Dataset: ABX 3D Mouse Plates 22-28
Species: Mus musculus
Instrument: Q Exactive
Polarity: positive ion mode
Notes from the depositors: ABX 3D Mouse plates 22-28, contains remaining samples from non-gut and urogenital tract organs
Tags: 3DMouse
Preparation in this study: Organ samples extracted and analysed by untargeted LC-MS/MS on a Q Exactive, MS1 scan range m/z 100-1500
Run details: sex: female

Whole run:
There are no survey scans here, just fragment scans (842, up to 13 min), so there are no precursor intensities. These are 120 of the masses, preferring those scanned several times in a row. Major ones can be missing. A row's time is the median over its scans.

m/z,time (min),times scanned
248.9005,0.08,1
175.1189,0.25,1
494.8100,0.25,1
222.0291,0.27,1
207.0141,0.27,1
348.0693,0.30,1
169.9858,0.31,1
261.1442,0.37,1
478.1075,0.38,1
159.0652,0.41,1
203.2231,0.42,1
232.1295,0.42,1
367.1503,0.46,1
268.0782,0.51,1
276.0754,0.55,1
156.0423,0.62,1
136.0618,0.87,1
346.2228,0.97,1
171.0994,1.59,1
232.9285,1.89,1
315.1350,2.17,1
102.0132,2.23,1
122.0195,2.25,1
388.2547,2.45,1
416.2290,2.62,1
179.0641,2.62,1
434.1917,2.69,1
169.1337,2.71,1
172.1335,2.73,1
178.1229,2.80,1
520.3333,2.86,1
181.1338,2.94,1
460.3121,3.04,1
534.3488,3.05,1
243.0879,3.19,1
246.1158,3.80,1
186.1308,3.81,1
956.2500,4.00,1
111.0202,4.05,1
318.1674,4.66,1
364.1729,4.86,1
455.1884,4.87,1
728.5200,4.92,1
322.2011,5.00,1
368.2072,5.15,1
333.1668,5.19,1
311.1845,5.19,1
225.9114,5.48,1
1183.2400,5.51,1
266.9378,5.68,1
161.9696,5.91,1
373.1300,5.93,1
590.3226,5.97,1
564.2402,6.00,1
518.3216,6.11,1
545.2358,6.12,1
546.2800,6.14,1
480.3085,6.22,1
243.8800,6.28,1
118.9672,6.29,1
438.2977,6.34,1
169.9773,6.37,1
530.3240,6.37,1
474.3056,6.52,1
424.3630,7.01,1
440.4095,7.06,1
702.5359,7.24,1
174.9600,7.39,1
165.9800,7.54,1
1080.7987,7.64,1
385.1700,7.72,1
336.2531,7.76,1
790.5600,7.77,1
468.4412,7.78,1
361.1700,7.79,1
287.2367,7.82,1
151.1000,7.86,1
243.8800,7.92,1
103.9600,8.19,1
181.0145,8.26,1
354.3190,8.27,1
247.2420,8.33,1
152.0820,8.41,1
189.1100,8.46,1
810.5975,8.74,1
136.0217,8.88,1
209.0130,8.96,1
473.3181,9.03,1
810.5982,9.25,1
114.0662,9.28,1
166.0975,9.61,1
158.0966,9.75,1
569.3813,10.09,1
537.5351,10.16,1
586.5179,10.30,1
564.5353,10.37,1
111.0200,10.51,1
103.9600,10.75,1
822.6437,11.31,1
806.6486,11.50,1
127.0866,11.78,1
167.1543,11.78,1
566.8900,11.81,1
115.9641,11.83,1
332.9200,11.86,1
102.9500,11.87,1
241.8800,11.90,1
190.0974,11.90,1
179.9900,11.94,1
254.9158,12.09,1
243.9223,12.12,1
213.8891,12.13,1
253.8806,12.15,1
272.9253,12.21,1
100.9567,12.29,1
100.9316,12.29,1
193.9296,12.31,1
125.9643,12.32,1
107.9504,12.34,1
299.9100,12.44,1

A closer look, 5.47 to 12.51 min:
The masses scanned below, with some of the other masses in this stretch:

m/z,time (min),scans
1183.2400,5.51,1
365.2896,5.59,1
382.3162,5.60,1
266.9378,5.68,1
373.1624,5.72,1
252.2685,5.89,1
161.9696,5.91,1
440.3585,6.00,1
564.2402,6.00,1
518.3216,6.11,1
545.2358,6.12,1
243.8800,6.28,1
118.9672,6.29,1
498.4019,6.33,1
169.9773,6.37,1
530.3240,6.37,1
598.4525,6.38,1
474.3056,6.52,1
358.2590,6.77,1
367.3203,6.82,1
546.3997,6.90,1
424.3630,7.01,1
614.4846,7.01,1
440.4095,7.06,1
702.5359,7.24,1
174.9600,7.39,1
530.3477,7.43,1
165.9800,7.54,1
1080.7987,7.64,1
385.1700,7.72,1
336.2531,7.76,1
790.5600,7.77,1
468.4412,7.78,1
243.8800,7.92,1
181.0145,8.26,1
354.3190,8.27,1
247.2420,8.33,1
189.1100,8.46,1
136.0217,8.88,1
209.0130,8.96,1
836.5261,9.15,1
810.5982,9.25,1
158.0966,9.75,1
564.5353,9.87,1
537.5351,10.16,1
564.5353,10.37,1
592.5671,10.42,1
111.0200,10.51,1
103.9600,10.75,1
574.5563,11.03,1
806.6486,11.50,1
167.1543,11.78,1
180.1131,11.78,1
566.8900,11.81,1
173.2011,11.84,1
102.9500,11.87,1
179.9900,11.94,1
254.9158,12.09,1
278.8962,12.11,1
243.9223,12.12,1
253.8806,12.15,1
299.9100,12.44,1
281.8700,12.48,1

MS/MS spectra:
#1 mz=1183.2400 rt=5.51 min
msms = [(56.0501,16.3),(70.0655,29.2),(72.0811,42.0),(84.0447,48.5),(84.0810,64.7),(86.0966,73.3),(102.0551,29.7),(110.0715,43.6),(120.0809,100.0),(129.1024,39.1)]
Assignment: Low-mass fragments fit 129.1024 C6H13N2O+, 120.0809 C8H10N+, 110.0715 C5H8N3+, 102.0551 C4H8NO2+, 86.0966 C5H12N+, 84.0810 C5H10N+, 84.0447 C4H6NO+, 72.0811 C4H10N+, 70.0655 C4H8N+. No confident formula. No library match.

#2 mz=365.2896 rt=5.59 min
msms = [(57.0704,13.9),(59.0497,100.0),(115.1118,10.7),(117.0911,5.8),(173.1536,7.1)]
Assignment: C19H41O6+; most likely C19H40O6 as [M+H]+. No structure assigned. Likely class: Organooxygen compounds.
Annotated peaks: 57.0704 C4H9+ | 59.0497 C3H7O+ | 115.1118 C7H15O+ | 117.0911 C6H13O2+ | 173.1536 C10H21O2+ (loss of C9H20O4)
Possible structures for C19H40O6 [M+H]+ (probability): 5,8,11,14-tetramethyl-4,7,10,13,16-pentaoxaicosan-2-ol, CCCCOCC(C)OCC(C)OCC(C)OCC(C)OCC(C)O (0.08) | CCCCOC(C)COC(C)COC(C)COC(C)COC(C)CO (0.06) | other (0.86)

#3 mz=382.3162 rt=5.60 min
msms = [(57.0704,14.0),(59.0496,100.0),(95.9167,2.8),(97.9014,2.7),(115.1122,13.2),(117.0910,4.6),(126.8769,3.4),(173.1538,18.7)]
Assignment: Elutes with scan 2, and together they fit one molecule, C19H40O6, as [M+H]+ there and [M+NH4]+ here. That would make the ion C19H44NO6+.
Annotated peaks: 57.0704 C4H9+ | 59.0496 C3H7O+ | 115.1122 C7H15O+ | 117.0910 C6H13O2+ | 173.1538 C10H21O2+
Possible structures for C19H40O6 [M+NH4]+ (probability): 5,8,11,14-tetramethyl-4,7,10,13,16-pentaoxaicosan-2-ol, CCCCOCC(C)OCC(C)OCC(C)OCC(C)OCC(C)O (0.21) | CCCCOC(C)COC(C)COC(C)COC(C)COC(C)CO (0.10) | CC(C)COC(C)COC(C)COC(C)COC(C)COC(C)CO (0.06) | other (0.63)

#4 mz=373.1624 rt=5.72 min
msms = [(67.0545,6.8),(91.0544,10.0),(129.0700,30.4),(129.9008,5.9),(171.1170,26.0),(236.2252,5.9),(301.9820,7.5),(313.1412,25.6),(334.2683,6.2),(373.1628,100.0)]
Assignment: C19H26NaO6+; most likely C19H26O6 as [M+Na]+. No structure assigned.
Annotated peaks: 67.0545 C5H7+ | 91.0544 C7H7+ | 129.0700 C10H9+ | 171.1170 C13H15+ | 313.1412 C17H22NaO4+ (loss of C2H4O2) | 373.1628 C19H26NaO6+ (precursor)

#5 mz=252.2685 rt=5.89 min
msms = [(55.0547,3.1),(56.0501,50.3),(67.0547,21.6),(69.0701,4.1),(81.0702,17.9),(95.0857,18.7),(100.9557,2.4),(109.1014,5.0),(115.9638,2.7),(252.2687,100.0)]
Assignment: The ion is C17H34N+.
Annotated peaks: 55.0547 C4H7+ (loss of C13H27N) | 56.0501 C3H6N+ (loss of C14H28) | 67.0547 C5H7+ (loss of C12H27N) | 69.0701 C5H9+ (loss of C12H25N) | 81.0702 C6H9+ (loss of C11H25N) | 95.0857 C7H11+ (loss of C10H23N) | 109.1014 C8H13+ (loss of C9H21N) | 252.2687 C17H34N+ (precursor)

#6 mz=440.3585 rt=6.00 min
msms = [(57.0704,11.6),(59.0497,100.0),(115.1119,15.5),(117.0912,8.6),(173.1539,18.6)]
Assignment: C22H50NO7+; most likely C22H46O7 as [M+NH4]+. No structure assigned. Likely class: Organooxygen compounds.
Annotated peaks: 57.0704 C4H9+ | 59.0497 C3H7O+ | 115.1119 C7H15O+ | 117.0912 C6H13O2+ | 173.1539 C10H21O2+
Possible structures for C22H46O7 [M+NH4]+ (probability): CCCCOCC(C)OCC(C)OCC(C)OCC(C)OCC(C)OCC(C)O (0.44) | CCCCOC(C)COC(C)COC(C)COC(C)COC(C)COC(C)CO (0.14) | CC(C)COC(C)COC(C)COC(C)COC(C)COC(C)COC(C)CO (0.05) | other (0.37)

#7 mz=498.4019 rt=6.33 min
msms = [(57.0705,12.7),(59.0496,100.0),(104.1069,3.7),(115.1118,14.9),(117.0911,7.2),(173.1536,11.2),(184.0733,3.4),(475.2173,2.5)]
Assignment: C25H56NO8+; most likely C25H52O8 as [M+NH4]+. No structure assigned. Likely class: Organooxygen compounds.
Annotated peaks: 57.0705 C4H9+ | 59.0496 C3H7O+ | 115.1118 C7H15O+ | 117.0911 C6H13O2+ | 173.1536 C10H21O2+
Possible structures for C25H52O8 [M+NH4]+ (probability): CCCCOCC(C)OCC(C)OCC(C)OCC(C)OCC(C)OCC(C)OCC(C)O (0.25) | CCCCOC(C)COC(C)COC(C)COC(C)COC(C)COC(C)COC(C)CO (0.07) | other (0.68)

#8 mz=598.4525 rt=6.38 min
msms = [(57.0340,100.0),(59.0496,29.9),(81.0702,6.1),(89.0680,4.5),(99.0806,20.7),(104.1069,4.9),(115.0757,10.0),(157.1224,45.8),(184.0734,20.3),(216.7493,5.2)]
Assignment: C30H64NO10+; most likely C30H60O10 as [M+NH4]+. No structure assigned. Likely class: Organooxygen compounds.
Annotated peaks: 57.0340 C3H5O+ | 59.0496 C3H7O+ | 81.0702 C6H9+ | 99.0806 C6H11O+ | 115.0757 C6H11O2+ | 157.1224 C9H17O2+
Possible structures for C30H60O10 [M+NH4]+ (probability): C=CCOCC(C)OCC(C)OCC(C)OCC(C)OCC(C)OCC(C)OCC(C)OCC(C)OCC(C)O (in silico) (0.18) | C=CCOC(C)COC(C)COC(C)COC(C)COC(C)COC(C)COC(C)COC(C)COC(C)CO (in silico) (0.05) | other (0.77)

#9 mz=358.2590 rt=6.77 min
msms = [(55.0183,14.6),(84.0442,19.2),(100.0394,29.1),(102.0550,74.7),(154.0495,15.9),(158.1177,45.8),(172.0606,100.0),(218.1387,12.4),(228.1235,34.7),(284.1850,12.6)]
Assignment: C19H36NO5+; most likely C19H35NO5 as [M+H]+. No structure assigned. Likely class: Carboxylic acids and derivatives.
Annotated peaks: 55.0183 C3H3O+ | 84.0442 C4H6NO+ | 100.0394 C4H6NO2+ | 102.0550 C4H8NO2+ | 154.0495 C7H8NO3+ | 158.1177 C8H16NO2+ | 172.0606 C7H10NO4+ (loss of C12H26O) | 218.1387 C10H20NO4+ (loss of C9H16O) | 228.1235 C11H18NO4+ (loss of C8H18O) | 284.1850 C15H26NO4+ (loss of C4H10O)

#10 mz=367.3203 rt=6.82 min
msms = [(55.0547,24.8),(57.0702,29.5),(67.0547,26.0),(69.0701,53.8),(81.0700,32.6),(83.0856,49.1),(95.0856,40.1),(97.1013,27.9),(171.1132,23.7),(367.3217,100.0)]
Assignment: [M+H-H2O]+ of MG 20:1, C23H44O4.
Annotated peaks: 55.0547 C4H7+ | 57.0702 C4H9+ | 67.0547 C5H7+ | 69.0701 C5H9+ | 81.0700 C6H9+ | 83.0856 C6H11+ | 95.0856 C7H11+ | 97.1013 C7H13+ | 367.3217 C23H43O3+ (precursor)

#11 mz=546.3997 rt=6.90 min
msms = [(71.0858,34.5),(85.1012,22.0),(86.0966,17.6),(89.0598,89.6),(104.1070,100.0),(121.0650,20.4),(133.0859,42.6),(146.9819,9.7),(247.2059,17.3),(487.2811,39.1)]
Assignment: The ion is C29H56NO8+. Likely class: Phenol ethers.
Annotated peaks: 71.0858 C5H11+ | 85.1012 C6H13+ | 121.0650 C8H9O+ | 247.2059 C17H27O+

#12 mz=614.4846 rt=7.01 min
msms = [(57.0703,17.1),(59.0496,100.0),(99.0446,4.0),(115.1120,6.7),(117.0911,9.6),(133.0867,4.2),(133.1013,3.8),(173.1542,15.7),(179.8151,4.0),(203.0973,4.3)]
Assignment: C31H68NO10+; most likely C31H64O10 as [M+NH4]+. No structure assigned. Likely class: Organooxygen compounds.
Annotated peaks: 57.0703 C4H9+ | 59.0496 C3H7O+ | 115.1120 C7H15O+ | 117.0911 C6H13O2+ | 133.0867 C6H13O3+ | 173.1542 C10H21O2+
Possible structures for C31H64O10 [M+NH4]+ (probability): CCCCOCC(C)OCC(C)OCC(C)OCC(C)OCC(C)OCC(C)OCC(C)OCC(C)OCC(C)O (0.46) | CCCCOC(C)COC(C)COC(C)COC(C)COC(C)COC(C)COC(C)COC(C)COC(C)CO (0.09) | other (0.45)

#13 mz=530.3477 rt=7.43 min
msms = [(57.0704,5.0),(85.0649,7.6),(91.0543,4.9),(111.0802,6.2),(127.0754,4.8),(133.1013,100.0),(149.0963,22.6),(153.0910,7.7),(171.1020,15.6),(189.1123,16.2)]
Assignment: The ion is C31H48NO6+. Likely class: Benzene and substituted derivatives.
Annotated peaks: 57.0704 C4H9+ | 85.0649 C5H9O+ | 91.0543 C7H7+ | 111.0802 C7H11O+ | 127.0754 C7H11O2+ | 133.1013 C10H13+ | 149.0963 C10H13O+ | 153.0910 C9H13O2+ | 171.1020 C9H15O3+ | 189.1123 C9H17O4+

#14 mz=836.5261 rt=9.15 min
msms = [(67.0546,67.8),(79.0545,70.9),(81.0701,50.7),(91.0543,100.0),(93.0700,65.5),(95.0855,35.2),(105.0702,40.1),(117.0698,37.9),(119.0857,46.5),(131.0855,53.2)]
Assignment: The ion is C49H75NO8P+. Likely class: Glycerophospholipids.
Annotated peaks: 67.0546 C5H7+ | 79.0545 C6H7+ | 81.0701 C6H9+ | 91.0543 C7H7+ | 93.0700 C7H9+ | 95.0855 C7H11+ | 105.0702 C8H9+ | 117.0698 C9H9+ | 119.0857 C9H11+ | 131.0855 C10H11+

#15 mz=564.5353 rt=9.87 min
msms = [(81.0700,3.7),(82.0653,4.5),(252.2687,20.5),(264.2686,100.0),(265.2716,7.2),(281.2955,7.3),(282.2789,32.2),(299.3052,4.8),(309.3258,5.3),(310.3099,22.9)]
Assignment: Level 3: Cer 18:1;O2/18:1 | C36H69NO3 | [M+H]+.
Annotated peaks: 82.0653 C5H8N+ | 252.2687 C17H34N+ | 264.2686 C18H34N+ | 282.2789 C18H36NO+ | 310.3099 C20H40NO+

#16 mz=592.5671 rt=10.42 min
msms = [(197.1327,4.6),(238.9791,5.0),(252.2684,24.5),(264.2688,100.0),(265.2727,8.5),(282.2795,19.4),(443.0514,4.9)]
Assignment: [M+H]+ of Cer 18:1;O2/20:1, C38H73NO3 (rule-based lipid annotation).
Annotated peaks: 197.1327 C15H17+ | 252.2684 C17H34N+ | 264.2688 C18H34N+ | 282.2795 C18H36NO+

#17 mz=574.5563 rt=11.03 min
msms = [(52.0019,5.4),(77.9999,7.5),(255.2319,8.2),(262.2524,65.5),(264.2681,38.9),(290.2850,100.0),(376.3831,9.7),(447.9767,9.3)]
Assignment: ceramide; Cer 38:2;O2; C38H73NO3; [M+H-H2O]+.
Annotated peaks: 255.2319 C16H31O2+ | 262.2524 C18H32N+ | 264.2681 C18H34N+ | 290.2850 C20H36N+

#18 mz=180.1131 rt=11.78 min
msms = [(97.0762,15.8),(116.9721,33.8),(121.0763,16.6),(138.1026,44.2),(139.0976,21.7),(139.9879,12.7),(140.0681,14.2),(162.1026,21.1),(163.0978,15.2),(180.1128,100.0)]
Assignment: The ion is C9H14N3O+.
Annotated peaks: 97.0762 C5H9N2+ (loss of C4H5NO) | 121.0763 C7H9N2+ (loss of C2H5NO) | 138.1026 C7H12N3+ (loss of C2H2O) | 162.1026 C9H12N3+ (loss of H2O) | 180.1128 C9H14N3O+ (precursor)

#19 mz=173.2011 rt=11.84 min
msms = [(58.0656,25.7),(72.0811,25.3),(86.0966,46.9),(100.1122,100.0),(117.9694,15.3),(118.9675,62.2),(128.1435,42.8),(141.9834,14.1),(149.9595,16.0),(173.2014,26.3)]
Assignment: The ion is C10H25N2+. Likely class: Organonitrogen compounds.
Annotated peaks: 58.0656 C3H8N+ (loss of C7H17N) | 72.0811 C4H10N+ (loss of C6H15N) | 86.0966 C5H12N+ (loss of C5H13N) | 100.1122 C6H14N+ (loss of C4H11N) | 128.1435 C8H18N+ (loss of C2H7N) | 173.2014 C10H25N2+ (precursor)

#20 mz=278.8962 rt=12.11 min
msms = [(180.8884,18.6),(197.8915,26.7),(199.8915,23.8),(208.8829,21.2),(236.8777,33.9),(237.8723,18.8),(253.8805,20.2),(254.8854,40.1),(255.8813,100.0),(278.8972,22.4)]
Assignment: Reads as inorganic or metal-containing ion.

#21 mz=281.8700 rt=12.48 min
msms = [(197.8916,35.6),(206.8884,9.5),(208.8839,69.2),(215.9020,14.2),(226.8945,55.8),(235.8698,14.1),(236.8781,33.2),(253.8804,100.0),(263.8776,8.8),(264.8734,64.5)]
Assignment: Reads as inorganic or metal-containing ion.

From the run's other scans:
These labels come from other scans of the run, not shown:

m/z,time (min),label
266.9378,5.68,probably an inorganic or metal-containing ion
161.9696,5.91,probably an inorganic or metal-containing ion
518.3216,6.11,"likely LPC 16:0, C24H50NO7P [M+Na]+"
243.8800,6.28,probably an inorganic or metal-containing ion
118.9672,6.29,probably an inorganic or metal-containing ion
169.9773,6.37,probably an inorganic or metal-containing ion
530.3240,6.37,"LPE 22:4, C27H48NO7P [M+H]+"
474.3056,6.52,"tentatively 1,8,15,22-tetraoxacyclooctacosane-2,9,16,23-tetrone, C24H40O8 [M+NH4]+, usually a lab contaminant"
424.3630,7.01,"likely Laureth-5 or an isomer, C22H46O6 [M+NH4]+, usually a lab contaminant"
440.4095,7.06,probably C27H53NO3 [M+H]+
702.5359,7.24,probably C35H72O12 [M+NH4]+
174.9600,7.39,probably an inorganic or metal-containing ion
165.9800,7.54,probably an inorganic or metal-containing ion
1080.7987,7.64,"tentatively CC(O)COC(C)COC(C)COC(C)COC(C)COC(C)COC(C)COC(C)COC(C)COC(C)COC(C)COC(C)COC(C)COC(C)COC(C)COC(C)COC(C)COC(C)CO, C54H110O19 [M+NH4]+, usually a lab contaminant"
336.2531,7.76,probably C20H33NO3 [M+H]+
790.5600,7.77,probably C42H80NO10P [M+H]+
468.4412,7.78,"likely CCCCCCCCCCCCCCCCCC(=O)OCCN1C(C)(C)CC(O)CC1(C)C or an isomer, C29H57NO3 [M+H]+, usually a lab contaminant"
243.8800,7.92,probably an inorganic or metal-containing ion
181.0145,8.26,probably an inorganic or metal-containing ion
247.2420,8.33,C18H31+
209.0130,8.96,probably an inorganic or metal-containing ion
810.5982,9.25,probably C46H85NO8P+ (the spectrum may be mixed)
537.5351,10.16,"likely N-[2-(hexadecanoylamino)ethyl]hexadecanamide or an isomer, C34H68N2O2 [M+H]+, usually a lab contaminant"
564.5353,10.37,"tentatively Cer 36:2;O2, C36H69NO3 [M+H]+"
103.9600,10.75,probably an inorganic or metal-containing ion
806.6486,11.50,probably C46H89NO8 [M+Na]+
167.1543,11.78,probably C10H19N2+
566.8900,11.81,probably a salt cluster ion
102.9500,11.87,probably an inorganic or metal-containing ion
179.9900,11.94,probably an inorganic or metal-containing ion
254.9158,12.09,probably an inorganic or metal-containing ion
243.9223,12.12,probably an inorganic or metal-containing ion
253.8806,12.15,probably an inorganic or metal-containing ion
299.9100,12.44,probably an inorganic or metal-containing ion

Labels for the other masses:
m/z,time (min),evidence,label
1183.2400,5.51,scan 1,not assigned
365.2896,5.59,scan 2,probably C19H40O6 [M+H]+
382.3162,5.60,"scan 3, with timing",probably [M+NH4]+ of the molecule that gives 365.2896 (C19H40O6)
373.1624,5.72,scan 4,probably C19H26O6 [M+Na]+
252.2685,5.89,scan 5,C17H34N+
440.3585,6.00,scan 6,probably C22H46O7 [M+NH4]+
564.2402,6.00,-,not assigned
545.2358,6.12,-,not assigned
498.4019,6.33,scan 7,probably C25H52O8 [M+NH4]+
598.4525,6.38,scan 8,probably C30H60O10 [M+NH4]+
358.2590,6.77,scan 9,probably C19H35NO5 [M+H]+
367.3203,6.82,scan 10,"MG 20:1, C23H44O4 [M+H-H2O]+"
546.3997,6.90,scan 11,C29H56NO8+
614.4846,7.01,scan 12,probably C31H64O10 [M+NH4]+
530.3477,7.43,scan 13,C31H48NO6+
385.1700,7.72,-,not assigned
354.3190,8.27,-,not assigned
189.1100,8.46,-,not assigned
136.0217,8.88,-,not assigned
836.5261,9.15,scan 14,C49H75NO8P+
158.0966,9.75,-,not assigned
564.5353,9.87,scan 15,"Cer 18:1;O2/18:1, C36H69NO3 [M+H]+"
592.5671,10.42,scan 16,"Cer 18:1;O2/20:1, C38H73NO3 [M+H]+"
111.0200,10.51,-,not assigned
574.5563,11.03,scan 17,"Cer 38:2;O2, C38H73NO3 [M+H-H2O]+"
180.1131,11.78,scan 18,C9H14N3O+
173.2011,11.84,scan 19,C10H25N2+
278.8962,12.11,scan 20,probably an inorganic or metal-containing ion
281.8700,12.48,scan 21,probably an inorganic or metal-containing ion

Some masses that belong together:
- At 5.59 min, 2 masses probably come from one molecule, C19H40O6: 365.2896 [M+H]+ and 382.3162 [M+NH4]+.